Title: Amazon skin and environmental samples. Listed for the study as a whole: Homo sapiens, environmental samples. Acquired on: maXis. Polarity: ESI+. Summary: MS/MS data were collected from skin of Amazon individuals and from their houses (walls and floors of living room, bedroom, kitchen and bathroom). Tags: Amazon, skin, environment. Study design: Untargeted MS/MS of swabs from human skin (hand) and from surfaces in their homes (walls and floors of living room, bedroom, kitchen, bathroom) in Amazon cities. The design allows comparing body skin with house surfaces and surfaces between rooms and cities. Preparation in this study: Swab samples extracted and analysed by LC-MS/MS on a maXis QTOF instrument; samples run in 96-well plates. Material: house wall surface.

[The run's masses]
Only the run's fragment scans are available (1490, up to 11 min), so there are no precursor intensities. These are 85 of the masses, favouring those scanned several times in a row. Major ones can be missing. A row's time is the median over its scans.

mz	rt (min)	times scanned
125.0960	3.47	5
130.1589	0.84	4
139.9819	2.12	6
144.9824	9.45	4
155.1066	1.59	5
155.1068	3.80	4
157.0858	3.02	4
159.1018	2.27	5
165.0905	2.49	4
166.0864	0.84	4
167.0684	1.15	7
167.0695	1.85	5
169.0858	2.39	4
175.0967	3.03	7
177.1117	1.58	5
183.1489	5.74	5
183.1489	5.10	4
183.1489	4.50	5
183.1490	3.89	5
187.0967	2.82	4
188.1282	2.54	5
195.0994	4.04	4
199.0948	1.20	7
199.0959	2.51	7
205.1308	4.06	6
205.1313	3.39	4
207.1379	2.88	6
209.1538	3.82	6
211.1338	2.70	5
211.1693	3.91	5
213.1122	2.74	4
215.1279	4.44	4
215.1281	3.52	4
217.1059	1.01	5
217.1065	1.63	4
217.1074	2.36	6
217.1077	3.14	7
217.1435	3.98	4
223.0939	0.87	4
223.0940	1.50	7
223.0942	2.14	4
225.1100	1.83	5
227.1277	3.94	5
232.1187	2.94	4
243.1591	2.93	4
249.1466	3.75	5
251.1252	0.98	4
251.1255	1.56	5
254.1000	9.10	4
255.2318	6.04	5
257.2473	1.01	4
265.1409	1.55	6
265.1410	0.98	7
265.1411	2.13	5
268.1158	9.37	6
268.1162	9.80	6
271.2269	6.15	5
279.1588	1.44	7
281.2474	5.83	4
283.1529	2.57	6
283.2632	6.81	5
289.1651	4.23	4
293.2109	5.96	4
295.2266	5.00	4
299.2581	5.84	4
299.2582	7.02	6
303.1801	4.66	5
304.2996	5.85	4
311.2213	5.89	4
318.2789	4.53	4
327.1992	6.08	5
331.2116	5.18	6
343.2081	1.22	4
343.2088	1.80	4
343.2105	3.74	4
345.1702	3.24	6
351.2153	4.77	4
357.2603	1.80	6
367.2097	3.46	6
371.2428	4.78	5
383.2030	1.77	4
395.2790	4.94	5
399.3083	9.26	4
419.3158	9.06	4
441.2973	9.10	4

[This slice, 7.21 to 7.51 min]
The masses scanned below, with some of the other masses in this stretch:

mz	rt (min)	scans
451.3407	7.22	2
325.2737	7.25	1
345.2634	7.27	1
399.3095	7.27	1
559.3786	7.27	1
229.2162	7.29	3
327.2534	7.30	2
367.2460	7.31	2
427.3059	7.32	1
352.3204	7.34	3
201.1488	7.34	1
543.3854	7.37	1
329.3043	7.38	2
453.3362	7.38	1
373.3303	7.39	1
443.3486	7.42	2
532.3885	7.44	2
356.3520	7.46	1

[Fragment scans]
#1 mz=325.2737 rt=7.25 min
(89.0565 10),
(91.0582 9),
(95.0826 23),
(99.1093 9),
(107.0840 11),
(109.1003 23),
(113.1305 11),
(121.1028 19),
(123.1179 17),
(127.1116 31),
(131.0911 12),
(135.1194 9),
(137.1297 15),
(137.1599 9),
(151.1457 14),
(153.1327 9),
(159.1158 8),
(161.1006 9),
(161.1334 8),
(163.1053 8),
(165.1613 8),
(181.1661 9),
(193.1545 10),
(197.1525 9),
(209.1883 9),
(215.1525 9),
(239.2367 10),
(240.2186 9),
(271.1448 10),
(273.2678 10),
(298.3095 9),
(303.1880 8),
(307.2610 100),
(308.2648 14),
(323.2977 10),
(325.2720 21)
Ion formula C20H37O3+; adduct and structure open.

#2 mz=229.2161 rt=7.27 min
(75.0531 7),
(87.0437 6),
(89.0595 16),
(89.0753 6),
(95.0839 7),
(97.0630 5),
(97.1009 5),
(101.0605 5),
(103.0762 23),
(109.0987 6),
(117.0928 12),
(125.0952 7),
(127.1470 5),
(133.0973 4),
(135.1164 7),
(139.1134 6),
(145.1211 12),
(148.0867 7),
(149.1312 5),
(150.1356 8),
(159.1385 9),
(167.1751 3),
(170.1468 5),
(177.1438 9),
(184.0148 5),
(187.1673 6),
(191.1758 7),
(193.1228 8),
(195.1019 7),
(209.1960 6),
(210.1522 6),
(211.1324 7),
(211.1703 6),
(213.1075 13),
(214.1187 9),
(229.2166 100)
Ion formula C14H29O2+; adduct and structure open.

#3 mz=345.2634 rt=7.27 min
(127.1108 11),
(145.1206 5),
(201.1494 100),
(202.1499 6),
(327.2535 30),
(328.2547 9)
Tentative composition C19H37O5+. This ion alone may not settle the call. Estimated probability 0.70.

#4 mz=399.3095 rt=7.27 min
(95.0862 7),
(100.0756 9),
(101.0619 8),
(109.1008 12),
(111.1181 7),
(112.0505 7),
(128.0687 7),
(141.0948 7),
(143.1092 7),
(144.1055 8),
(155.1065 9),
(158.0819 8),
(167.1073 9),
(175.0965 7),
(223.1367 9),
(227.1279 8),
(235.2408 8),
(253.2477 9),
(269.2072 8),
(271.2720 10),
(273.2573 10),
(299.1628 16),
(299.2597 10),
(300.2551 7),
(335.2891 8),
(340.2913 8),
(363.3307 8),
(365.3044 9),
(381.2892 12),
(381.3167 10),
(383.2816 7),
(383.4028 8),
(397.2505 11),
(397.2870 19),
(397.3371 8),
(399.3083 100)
Tentative composition C21H44NaO5+. This ion alone may not settle the call.

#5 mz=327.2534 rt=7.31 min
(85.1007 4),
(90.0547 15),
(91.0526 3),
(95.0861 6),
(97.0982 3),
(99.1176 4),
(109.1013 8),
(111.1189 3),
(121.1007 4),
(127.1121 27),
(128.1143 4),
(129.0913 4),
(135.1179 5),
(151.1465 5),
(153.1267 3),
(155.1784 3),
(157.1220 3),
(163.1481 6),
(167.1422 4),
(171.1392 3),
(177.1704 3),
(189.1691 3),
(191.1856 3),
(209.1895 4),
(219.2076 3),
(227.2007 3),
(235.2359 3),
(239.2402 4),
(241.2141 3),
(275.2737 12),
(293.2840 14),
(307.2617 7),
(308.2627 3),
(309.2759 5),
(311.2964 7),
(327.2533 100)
Tentative composition C19H35O4+.

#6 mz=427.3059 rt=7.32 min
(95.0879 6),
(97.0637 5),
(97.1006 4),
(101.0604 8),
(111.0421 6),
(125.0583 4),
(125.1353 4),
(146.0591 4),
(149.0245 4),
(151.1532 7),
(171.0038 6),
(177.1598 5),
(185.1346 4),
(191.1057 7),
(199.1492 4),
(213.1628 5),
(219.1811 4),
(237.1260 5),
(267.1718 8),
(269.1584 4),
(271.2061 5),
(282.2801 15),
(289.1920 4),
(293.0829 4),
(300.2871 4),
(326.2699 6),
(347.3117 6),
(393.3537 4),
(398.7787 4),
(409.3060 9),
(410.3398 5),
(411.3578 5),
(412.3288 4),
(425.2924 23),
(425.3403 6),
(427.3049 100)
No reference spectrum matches. No formula scored well. Fragments with one fitting formula: 101.0604 C5H9O2+, 97.1006 C7H13+.

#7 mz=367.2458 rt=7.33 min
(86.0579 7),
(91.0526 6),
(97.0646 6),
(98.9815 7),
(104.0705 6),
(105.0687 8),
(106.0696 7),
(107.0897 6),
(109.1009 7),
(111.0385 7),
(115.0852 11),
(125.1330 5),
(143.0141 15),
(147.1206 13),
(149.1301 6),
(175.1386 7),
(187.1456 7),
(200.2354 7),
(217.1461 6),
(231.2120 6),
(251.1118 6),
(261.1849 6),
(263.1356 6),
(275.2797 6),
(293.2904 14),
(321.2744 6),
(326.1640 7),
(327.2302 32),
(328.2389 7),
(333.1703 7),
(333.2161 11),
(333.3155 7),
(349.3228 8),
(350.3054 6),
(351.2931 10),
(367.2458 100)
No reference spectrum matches. No formula scored well. Fragments with one fitting formula: 125.1330 C9H17+, 109.1009 C8H13+, 104.0705 C4H10NO2+.

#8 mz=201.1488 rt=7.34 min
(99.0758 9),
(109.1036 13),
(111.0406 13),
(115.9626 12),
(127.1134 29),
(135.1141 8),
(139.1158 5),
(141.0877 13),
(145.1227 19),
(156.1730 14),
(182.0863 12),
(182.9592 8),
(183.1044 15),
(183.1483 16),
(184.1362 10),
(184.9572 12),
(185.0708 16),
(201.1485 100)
Tentative composition C11H21O3+. Some main peaks are unassigned, so the spectrum may be mixed.

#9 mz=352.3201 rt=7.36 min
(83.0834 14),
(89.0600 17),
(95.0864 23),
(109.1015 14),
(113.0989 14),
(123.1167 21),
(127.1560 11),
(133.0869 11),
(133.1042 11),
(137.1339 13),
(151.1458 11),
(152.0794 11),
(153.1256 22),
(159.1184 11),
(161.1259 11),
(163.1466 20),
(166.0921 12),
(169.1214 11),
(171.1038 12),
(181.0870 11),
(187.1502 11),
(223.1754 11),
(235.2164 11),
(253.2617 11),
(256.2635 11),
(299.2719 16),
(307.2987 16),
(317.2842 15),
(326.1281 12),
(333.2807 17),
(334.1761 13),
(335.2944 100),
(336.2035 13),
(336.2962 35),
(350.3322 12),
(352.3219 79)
Tentative composition C22H42NO2+.

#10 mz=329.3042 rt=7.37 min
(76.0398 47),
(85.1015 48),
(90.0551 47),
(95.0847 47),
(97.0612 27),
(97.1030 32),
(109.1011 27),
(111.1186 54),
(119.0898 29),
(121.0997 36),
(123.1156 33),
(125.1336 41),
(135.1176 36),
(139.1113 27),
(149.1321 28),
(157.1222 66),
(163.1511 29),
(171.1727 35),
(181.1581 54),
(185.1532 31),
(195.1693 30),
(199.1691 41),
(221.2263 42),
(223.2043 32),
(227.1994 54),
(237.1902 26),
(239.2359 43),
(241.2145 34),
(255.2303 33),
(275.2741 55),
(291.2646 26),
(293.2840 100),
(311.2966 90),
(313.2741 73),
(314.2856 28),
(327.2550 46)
Tentative composition C20H41O3+.

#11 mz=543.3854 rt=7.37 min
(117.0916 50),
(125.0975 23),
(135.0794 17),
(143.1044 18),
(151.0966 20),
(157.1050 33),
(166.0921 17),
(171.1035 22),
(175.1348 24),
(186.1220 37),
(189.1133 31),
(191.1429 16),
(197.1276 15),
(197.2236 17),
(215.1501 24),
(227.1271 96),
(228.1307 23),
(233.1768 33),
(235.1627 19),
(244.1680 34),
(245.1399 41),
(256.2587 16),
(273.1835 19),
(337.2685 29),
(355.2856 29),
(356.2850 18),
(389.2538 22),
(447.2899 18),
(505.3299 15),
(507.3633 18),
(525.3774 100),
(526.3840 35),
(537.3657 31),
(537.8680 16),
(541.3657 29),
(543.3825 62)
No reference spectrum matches. No formula scored well. Mass differences fit 2 H2O to 507.3633. Fragments with one fitting formula: 117.0916 C6H13O2+.

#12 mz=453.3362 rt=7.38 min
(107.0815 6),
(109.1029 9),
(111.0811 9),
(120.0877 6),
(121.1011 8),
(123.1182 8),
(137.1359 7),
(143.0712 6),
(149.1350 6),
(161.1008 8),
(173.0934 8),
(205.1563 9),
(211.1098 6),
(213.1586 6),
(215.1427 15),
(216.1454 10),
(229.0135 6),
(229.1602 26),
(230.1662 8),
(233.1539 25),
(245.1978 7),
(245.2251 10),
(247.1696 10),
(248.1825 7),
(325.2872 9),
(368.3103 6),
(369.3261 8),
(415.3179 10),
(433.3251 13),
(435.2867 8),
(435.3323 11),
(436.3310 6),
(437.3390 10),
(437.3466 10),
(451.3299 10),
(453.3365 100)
Tentative composition C30H45O3+.

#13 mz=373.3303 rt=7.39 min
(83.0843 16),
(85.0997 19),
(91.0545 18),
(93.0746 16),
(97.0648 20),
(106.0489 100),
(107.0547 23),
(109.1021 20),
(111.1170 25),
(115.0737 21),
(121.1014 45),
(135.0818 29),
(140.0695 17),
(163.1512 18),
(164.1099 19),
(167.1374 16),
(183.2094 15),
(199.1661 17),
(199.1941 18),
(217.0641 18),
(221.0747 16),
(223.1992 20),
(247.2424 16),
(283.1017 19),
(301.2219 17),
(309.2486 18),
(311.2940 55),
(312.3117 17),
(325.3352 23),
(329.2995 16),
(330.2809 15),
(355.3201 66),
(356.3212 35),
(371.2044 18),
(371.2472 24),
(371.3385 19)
Tentative composition C22H45O4+. A better scan would help confirm this. Some main peaks are unassigned, so the spectrum may be mixed.

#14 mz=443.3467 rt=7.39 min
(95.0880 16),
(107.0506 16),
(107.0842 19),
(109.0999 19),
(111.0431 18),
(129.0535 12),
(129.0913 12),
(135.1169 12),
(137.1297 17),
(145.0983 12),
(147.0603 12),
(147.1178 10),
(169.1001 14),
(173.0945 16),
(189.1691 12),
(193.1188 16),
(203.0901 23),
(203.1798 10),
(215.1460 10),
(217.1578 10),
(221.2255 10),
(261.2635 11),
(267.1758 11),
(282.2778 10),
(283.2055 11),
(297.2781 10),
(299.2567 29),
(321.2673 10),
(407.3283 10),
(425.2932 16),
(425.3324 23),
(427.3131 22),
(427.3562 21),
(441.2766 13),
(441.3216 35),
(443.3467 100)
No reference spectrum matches. No formula scored well. Fragments with one fitting formula: 147.1178 C11H15+, 135.1169 C10H15+.

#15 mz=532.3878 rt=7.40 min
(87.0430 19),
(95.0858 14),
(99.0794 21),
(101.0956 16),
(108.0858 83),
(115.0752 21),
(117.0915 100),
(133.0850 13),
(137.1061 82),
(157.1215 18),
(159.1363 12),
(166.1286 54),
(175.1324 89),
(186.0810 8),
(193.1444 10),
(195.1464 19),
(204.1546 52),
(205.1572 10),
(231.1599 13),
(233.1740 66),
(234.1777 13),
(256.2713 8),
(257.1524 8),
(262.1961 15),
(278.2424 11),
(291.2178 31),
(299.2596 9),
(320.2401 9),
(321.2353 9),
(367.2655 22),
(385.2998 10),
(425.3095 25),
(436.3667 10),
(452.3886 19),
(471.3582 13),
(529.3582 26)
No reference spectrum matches. No formula scored well. Fragments with one fitting formula: 117.0915 C6H13O2+, 95.0858 C7H11+, 87.0430 C4H7O2+.

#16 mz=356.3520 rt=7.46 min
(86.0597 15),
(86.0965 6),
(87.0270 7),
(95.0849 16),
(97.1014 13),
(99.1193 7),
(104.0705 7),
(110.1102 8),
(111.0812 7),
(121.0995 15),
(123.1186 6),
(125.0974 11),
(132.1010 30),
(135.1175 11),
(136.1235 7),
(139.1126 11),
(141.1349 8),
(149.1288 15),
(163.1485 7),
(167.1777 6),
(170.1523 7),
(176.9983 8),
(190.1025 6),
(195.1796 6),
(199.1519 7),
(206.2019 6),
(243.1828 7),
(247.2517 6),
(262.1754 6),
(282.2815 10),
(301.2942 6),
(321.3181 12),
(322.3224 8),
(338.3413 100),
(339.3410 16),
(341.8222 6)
Ion formula C22H46NO2+; adduct and structure open. A better scan would help confirm this. Estimated probability 0.97.

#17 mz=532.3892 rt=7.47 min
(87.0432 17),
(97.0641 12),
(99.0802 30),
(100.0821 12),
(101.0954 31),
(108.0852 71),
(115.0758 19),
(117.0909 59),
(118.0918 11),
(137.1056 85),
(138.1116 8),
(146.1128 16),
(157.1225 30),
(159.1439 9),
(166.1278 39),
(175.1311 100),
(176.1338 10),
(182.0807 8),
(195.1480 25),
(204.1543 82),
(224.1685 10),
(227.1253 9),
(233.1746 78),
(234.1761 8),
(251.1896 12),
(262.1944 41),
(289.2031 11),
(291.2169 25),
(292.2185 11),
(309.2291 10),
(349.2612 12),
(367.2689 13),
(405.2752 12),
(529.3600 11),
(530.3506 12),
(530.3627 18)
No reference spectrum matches. No formula scored well. Fragments with one fitting formula: 115.0758 C6H11O2+, 87.0432 C4H7O2+.

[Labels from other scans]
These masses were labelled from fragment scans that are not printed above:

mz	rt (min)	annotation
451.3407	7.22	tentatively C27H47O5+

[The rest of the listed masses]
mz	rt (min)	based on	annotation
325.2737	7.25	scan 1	probably C20H37O3+
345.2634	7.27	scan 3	tentatively C19H37O5+
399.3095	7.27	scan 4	tentatively C21H44NaO5+
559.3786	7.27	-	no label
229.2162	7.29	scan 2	probably C14H29O2+
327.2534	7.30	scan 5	tentatively C19H35O4+
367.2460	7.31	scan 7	no label
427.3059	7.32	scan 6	no label
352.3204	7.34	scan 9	tentatively C22H42NO2+
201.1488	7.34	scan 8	tentatively C11H21O3+ (the spectrum may be mixed)
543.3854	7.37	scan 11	no label
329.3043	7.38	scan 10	tentatively C20H41O3+
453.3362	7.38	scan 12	tentatively C30H45O3+
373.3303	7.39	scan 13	tentatively C22H45O4+ (the spectrum may be mixed)
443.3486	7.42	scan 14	no label
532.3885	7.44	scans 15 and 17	no label
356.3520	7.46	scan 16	probably C22H46NO2+